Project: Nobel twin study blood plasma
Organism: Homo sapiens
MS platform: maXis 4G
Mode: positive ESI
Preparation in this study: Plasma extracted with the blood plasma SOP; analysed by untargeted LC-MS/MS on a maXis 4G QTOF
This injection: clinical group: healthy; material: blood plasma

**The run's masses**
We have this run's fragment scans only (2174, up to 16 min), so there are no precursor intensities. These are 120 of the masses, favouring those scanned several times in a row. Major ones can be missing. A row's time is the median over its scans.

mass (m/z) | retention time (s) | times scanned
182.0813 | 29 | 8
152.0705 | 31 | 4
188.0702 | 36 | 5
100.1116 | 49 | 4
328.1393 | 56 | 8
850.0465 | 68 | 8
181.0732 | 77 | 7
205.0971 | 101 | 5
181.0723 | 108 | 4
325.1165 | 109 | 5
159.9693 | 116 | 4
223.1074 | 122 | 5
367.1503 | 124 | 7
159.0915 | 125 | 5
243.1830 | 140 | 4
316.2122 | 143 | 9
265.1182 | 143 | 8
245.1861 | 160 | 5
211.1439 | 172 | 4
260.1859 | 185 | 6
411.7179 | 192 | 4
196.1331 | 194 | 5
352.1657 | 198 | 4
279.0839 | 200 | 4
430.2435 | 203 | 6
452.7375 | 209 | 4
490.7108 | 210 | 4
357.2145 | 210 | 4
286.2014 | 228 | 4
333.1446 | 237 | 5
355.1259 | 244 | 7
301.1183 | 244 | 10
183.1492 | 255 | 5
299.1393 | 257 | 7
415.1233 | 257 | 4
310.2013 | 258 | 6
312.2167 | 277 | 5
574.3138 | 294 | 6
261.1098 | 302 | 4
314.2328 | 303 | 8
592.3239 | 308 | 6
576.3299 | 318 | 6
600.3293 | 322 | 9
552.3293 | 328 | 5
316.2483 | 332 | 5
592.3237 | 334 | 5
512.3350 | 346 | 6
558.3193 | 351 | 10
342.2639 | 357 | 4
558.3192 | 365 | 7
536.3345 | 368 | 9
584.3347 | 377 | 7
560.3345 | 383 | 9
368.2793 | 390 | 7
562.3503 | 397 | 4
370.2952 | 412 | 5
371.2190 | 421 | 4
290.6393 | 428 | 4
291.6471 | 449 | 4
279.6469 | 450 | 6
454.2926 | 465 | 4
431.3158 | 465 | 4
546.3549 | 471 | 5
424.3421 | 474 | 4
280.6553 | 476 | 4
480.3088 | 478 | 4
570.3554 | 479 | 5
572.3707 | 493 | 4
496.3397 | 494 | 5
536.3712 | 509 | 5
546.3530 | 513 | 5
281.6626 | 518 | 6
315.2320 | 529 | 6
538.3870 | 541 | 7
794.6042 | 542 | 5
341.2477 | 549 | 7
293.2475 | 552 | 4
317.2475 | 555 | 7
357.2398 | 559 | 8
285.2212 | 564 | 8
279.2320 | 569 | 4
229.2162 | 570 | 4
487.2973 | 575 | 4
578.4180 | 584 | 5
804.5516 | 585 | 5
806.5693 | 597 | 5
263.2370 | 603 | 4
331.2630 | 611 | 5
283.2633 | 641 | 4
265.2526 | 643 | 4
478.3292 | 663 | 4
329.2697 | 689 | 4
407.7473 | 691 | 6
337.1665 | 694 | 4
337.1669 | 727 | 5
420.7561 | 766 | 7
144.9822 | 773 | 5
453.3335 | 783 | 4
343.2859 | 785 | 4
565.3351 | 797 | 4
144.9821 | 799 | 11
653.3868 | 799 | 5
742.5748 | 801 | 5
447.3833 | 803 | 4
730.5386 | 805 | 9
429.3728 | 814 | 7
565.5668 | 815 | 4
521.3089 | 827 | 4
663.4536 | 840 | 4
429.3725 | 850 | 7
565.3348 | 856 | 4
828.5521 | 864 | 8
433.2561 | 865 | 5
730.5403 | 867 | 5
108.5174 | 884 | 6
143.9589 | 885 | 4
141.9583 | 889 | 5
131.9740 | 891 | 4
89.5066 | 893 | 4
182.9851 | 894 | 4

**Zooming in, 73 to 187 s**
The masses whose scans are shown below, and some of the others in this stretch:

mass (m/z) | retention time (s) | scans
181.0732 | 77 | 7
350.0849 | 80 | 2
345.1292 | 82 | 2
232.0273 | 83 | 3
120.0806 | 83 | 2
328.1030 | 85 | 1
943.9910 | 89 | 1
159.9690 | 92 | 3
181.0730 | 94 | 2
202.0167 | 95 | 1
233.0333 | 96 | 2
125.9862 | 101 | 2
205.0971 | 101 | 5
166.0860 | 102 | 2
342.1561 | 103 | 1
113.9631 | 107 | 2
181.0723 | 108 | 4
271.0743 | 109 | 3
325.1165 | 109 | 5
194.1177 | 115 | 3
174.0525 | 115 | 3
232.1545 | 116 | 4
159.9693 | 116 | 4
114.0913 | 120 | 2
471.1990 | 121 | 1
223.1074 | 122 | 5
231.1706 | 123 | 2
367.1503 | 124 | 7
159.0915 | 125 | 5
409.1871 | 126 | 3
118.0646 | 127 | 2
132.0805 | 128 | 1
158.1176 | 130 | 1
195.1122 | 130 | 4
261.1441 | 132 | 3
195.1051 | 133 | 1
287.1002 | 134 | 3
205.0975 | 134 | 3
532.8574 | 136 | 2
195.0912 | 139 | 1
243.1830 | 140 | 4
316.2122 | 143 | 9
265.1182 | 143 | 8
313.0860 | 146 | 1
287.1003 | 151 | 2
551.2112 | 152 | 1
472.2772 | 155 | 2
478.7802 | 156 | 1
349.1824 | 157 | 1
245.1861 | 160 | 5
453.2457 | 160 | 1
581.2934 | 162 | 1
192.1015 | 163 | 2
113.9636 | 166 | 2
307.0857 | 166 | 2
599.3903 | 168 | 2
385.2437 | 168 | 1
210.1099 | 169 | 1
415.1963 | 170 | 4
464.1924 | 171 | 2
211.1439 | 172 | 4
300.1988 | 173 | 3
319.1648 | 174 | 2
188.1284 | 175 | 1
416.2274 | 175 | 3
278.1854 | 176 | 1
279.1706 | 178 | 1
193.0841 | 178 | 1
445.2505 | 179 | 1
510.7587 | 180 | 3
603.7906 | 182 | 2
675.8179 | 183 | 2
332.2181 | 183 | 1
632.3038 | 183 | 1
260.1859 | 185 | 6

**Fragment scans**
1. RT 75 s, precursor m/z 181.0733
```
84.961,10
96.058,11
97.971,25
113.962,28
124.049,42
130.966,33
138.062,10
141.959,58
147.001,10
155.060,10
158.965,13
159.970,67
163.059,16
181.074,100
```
Likely inorganic or metal-containing ion. A better scan would help confirm this. Estimated probability 0.71.

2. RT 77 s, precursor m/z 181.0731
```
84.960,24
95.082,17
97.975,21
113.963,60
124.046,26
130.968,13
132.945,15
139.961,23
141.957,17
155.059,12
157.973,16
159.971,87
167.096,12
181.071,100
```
Likely inorganic or metal-containing ion. A better scan would help confirm this. Estimated probability 0.77.

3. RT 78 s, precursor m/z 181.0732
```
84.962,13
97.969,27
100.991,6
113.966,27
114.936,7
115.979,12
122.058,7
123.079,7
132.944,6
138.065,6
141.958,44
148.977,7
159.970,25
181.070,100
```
Likely inorganic or metal-containing ion. A better scan would help confirm this. Estimated probability 0.77.

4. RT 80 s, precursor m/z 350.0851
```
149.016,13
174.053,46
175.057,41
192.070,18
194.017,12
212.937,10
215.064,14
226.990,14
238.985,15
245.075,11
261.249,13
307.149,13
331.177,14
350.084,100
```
Ion formula C14H17NNaO8+; adduct and structure open. A better scan would help confirm this.

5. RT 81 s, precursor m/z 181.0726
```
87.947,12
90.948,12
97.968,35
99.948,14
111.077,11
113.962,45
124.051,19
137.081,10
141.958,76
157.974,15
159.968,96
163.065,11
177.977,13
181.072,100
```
Likely inorganic or metal-containing ion. Estimated probability 0.80.

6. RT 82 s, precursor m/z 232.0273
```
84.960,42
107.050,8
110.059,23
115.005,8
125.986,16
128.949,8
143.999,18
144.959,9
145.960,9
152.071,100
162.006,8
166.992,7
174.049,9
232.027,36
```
Tentatively Paracetamol sulfate, CC(=O)Nc1ccc(OS(=O)(=O)O)cc1 (C8H9NO5S, [M+H]+). Estimated probability 0.56.
Ranked candidates for C8H9NO5S [M+H]+: Paracetamol sulfate, CC(=O)Nc1ccc(OS(=O)(=O)O)cc1, p=56%; (2-phenoxyacetyl)sulfamic acid, O=C(COc1ccccc1)NS(=O)(=O)O, p=11%; not listed, p=33%
Peak assignments: 107.050 C7H7O+; 110.059 C6H8NO+; 125.986 CH4NO4S+; 144.959 C4HO4S+; 152.071 C8H10NO2+; 232.027 C8H10NO5S+ (precursor)

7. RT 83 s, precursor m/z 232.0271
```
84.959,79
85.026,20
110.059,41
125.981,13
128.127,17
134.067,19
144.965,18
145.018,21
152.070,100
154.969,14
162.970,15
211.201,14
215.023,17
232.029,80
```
Mass differences fit SO3 to 152.070.

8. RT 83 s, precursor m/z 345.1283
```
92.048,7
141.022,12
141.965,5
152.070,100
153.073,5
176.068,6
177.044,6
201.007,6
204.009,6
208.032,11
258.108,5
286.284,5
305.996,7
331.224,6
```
Tentatively Acetaminophen glucuronide, CC(=O)Nc1ccc(OC2OC(C(=O)O)C(O)C(O)C2O)cc1 or a related isomer (C14H17NO8, [M+NH4]+). Estimated probability 0.56.
Peak assignments: 92.048 C6H6N+; 152.070 C8H10NO2+

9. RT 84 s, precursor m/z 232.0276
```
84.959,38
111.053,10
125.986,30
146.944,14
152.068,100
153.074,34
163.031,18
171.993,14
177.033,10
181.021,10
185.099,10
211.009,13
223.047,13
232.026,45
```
Tentative composition C8H10NO5S+. Much of the strong signal is not assigned to this ion.

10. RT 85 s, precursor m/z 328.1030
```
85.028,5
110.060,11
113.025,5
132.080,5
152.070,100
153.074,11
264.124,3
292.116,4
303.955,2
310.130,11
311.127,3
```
Comes out with scan 8, and together they fit one molecule, C14H17NO8, as [M+NH4]+ there and [M+H]+ here. Likely Acetaminophen glucuronide, CC(=O)Nc1ccc(OC2OC(C(=O)O)C(O)C(O)C2O)cc1 or a close isomer (C14H17NO8, [M+H]+). A better scan would help confirm this. Estimated probability 0.73.
Ranked candidates for C14H17NO8 [M+H]+: Acetaminophen glucuronide, CC(=O)Nc1ccc(OC2OC(C(=O)O)C(O)C(O)C2O)cc1, p=29%; CC(=O)Nc1ccccc1OC1OC(C(=O)O)C(O)C(O)C1O, p=4%; not listed, p=67%
Peak assignments: 85.028 C4H5O2+; 110.060 C6H8NO+; 132.080 C9H10N+; 152.070 C8H10NO2+

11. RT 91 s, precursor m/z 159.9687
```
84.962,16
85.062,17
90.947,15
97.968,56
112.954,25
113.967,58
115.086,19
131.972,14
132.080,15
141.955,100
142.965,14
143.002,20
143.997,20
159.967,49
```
Likely inorganic or metal-containing ion. Estimated probability 0.80.

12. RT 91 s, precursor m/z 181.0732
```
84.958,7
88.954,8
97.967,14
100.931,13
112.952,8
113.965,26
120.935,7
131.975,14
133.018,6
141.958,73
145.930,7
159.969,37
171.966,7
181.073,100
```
Likely inorganic or metal-containing ion. Estimated probability 0.80.

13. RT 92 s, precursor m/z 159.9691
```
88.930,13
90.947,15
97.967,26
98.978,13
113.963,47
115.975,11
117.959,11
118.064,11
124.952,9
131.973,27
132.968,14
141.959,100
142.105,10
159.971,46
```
Likely inorganic or metal-containing ion. Estimated probability 0.65.

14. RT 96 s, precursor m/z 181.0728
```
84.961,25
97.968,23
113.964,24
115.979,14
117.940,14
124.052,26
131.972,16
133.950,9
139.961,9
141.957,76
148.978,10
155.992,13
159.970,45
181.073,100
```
Likely inorganic or metal-containing ion. Estimated probability 0.80.

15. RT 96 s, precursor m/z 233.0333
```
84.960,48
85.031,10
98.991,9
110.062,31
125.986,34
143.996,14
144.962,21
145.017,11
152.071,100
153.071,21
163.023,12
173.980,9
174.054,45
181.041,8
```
Low-mass fragments fit 152.071 C8H10NO2+.

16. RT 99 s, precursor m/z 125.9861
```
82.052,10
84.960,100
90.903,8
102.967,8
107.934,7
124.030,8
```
Likely calcium adduct ion: CaC3H4NO2+. Estimated probability 0.65.

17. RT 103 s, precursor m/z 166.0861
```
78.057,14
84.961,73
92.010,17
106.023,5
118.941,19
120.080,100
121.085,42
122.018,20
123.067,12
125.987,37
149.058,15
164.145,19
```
Ion formula C9H12NO2+; adduct and structure open. A better scan would help confirm this. Much of the strong signal is not assigned to this ion.

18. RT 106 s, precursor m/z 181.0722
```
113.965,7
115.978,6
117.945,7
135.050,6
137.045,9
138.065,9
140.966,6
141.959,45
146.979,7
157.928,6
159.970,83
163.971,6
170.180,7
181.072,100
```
Tentative composition C7H9N4O2+. A better scan would help confirm this. Much of the strong signal is not assigned to this ion.

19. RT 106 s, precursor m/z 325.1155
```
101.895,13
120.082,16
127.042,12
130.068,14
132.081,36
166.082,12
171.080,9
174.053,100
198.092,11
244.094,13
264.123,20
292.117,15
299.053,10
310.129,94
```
Tentative composition C16H18N2NaO4+. Estimated probability 0.55.
Peak assignments: 127.042 C9H5N+•; 132.081 C9H10N+; 171.080 C12H11O+; 174.053 C8H9NNaO2+; 244.094 C12H15NNaO3+

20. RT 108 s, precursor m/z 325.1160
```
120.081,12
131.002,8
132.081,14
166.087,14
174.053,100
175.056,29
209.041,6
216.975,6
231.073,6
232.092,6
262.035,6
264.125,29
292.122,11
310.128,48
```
Low-mass fragments fit 132.081 C9H10N+, 120.081 C8H10N+.

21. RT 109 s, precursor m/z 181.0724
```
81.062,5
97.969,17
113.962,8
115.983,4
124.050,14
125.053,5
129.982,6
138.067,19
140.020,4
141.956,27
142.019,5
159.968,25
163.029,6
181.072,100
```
Tentative composition C7H9N4O2+. A better scan would help confirm this.

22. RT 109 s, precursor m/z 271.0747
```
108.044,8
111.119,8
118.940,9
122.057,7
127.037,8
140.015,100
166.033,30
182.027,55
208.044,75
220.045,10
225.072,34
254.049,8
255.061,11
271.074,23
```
Tentative composition C11H15N2O4S+. Possibly formed in the source. Estimated probability 0.66.
Peak assignments: 108.044 C6H6NO+; 140.015 C6H6NOS+; 182.027 C8H8NO2S+; 271.074 C11H15N2O4S+ (precursor)

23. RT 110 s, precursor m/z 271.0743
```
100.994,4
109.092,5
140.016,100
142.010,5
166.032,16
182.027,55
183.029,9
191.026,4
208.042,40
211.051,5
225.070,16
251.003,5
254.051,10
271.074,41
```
Tentative composition C11H15N2O4S+. Possibly formed in the source. Estimated probability 0.67.
Peak assignments: 140.016 C6H6NOS+; 166.032 C8H8NOS+; 182.027 C8H8NO2S+; 208.042 C10H10NO2S+; 271.074 C11H15N2O4S+ (precursor)

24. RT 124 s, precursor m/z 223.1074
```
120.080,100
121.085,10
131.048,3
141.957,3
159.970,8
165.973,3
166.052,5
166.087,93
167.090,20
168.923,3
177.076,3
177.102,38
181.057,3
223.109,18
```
Putatively Glycyl-L-phenylalanine (C11H14N2O3, [M+H]+): NCC(=O)NC(Cc1ccccc1)C(=O)O.
Peak assignments: 120.080 C8H10N+ phenylalanine immonium; 177.102 C10H13N2O+; 223.109 C11H15N2O3+ (precursor)

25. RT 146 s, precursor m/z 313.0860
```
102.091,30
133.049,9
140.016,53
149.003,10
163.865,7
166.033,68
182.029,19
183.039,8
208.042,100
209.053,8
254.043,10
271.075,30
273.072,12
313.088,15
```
Likely Acetaminophen mercapturate, CC(=O)Nc1ccc(O)c(SCC(NC(C)=O)C(=O)O)c1 (C13H16N2O5S, [M+H]+). Estimated probability 0.73.
Ranked candidates for C13H16N2O5S [M+H]+: Acetaminophen mercapturate, CC(=O)Nc1ccc(O)c(SCC(NC(C)=O)C(=O)O)c1, p=73%; not listed, p=27%
Peak assignments: 102.091 C5H12NO+; 133.049 C5H9O4+; 140.016 C6H6NOS+; 208.042 C10H10NO2S+; 271.075 C11H15N2O4S+; 313.088 C13H17N2O5S+ (precursor)

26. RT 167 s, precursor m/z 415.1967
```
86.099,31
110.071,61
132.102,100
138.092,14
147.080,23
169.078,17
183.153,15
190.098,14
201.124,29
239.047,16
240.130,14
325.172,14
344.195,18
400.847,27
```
Low-mass fragments fit 132.102 C6H14NO2+, 110.071 C5H8N3+. Commonly read as 110.071 (histidine immonium), though other structures fit.

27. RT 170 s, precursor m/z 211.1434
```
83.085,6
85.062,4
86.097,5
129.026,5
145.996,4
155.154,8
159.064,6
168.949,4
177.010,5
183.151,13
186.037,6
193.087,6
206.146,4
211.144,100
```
Tentative composition C11H19N2O2+. A better scan would help confirm this.

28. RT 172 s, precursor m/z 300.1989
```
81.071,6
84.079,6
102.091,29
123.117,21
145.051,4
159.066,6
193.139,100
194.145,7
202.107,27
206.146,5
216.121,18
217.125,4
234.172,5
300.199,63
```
Low-mass fragments fit 123.117 C9H15+, 102.091 C5H12NO+.

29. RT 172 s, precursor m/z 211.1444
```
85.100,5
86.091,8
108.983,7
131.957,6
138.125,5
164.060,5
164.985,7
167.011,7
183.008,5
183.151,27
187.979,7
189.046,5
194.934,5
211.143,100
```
Tentative composition C11H19N2O2+. A better scan would help confirm this.

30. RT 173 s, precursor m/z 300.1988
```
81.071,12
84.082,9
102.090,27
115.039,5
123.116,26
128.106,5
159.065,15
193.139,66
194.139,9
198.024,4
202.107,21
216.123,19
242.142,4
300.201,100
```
Low-mass fragments fit 123.116 C9H15+.

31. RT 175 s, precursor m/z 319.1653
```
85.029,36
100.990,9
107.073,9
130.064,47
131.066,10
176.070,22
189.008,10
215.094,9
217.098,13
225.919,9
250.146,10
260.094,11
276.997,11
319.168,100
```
Low-mass fragments fit 130.064 C9H8N+. Commonly read as 130.064 (indole methylene), though other structures fit.

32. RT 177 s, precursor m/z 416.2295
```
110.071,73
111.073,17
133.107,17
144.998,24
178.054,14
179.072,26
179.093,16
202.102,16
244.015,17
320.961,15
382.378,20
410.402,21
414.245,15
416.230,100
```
Low-mass fragments fit 110.071 C5H8N3+. Commonly read as 110.071 (histidine immonium), though other structures fit.

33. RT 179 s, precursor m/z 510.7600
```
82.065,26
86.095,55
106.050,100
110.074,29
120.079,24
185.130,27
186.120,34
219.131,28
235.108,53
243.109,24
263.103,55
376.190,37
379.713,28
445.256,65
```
Low-mass fragments fit 106.050 C3H8NO3+, 82.065 C5H8N+.

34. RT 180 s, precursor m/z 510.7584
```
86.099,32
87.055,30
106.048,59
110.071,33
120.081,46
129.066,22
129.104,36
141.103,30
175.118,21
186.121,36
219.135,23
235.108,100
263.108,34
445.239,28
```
Low-mass fragments fit 141.103 C7H13N2O+, 129.066 C5H9N2O2+, 120.081 C8H10N+, 110.071 C5H8N3+, 87.055 C3H7N2O+. Commonly read as 120.081 (phenylalanine immonium), 110.071 (histidine immonium), though other structures fit.

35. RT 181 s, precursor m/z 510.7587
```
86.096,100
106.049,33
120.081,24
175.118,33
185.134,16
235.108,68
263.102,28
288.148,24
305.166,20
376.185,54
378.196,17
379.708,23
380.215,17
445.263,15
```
Low-mass fragments fit 120.081 C8H10N+, 106.049 C3H8NO3+, 86.096 C5H12N+. Commonly read as 120.081 (phenylalanine immonium), 86.096 (leucine or isoleucine immonium), though other structures fit.

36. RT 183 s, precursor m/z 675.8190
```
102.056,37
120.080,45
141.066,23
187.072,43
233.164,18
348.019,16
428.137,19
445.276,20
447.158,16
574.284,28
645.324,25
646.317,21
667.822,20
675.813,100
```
Low-mass fragments fit 141.066 C6H9N2O2+.

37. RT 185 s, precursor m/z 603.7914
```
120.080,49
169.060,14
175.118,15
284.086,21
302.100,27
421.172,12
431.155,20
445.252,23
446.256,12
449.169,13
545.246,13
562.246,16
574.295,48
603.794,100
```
Low-mass fragments fit 169.060 C7H9N2O3+, 120.080 C8H10N+. Commonly read as 120.080 (phenylalanine immonium), though other structures fit.

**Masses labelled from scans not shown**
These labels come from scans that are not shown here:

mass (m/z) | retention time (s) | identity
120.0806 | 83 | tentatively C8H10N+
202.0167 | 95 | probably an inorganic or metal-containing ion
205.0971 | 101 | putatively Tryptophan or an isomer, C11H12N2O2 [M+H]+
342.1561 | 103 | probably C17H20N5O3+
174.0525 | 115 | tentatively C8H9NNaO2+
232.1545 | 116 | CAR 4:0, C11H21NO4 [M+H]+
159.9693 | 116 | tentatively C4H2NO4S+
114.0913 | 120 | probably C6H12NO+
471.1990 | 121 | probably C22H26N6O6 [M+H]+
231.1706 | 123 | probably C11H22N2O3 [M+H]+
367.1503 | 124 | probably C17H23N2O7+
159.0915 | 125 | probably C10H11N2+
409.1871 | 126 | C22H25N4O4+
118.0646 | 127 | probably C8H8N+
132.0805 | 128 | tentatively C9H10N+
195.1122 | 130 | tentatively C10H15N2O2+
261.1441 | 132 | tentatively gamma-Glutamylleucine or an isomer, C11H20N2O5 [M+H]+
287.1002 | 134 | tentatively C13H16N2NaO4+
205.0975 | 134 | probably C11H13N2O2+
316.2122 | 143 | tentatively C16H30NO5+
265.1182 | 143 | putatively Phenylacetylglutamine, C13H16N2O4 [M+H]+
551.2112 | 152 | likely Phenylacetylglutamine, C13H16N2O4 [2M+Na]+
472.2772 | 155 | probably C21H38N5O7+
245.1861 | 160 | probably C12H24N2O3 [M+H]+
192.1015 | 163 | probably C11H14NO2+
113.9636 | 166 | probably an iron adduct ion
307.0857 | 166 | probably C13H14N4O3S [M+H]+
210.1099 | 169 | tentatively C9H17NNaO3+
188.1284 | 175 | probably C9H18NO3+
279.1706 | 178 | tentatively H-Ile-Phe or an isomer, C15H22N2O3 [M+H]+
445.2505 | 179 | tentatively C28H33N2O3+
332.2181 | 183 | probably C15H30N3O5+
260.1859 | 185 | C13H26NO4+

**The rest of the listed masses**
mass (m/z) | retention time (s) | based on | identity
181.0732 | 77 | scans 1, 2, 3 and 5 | probably an inorganic or metal-containing ion
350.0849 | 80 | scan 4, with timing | probably [M+Na]+ of the molecule that gives 328.1030 (likely Acetaminophen glucuronide or an isomer)
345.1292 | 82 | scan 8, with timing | probably [M+NH4]+ of the molecule that gives 328.1030 (likely Acetaminophen glucuronide or an isomer)
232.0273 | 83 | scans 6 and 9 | tentatively Paracetamol sulfate, C8H9NO5S [M+H]+
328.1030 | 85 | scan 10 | likely Acetaminophen glucuronide or an isomer, C14H17NO8 [M+H]+
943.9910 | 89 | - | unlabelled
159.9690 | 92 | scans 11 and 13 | probably an inorganic or metal-containing ion
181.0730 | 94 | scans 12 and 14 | probably an inorganic or metal-containing ion
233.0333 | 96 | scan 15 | unlabelled
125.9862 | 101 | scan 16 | probably a calcium adduct ion
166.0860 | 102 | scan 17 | probably C9H12NO2+ (the spectrum may be mixed)
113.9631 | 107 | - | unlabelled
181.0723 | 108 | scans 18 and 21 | tentatively C7H9N4O2+ (the spectrum may be mixed)
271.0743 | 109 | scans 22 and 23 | tentatively C11H15N2O4S+
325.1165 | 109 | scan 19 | tentatively C16H18N2NaO4+
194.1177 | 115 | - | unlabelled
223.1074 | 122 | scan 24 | putatively Glycyl-L-phenylalanine, C11H14N2O3 [M+H]+
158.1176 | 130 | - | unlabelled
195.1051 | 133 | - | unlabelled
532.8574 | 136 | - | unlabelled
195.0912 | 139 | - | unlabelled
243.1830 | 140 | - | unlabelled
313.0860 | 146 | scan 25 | likely Acetaminophen mercapturate, C13H16N2O5S [M+H]+
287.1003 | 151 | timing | probably [M+Na]+ of the molecule that gives 551.2112 (likely Phenylacetylglutamine)
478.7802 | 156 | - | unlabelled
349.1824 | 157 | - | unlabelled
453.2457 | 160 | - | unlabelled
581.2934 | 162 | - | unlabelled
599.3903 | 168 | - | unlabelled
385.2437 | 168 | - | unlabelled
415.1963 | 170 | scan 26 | unlabelled
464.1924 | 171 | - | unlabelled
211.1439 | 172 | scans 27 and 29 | tentatively C11H19N2O2+
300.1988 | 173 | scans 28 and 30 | unlabelled
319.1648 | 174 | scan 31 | unlabelled
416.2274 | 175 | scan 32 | unlabelled
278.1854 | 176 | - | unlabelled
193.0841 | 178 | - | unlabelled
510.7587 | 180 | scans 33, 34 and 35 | unlabelled
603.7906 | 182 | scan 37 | unlabelled
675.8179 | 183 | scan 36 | unlabelled
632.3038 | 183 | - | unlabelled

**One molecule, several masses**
- At 85 s, 3 masses probably come from one molecule, likely Acetaminophen glucuronide or an isomer (C14H17NO8): 328.1030 [M+H]+, 350.0849 [M+Na]+ and 345.1292 [M+NH4]+.
- At 152 s, 2 masses probably come from one molecule, likely Phenylacetylglutamine (C13H16N2O4): 551.2112 [2M+Na]+ and 287.1003 [M+Na]+.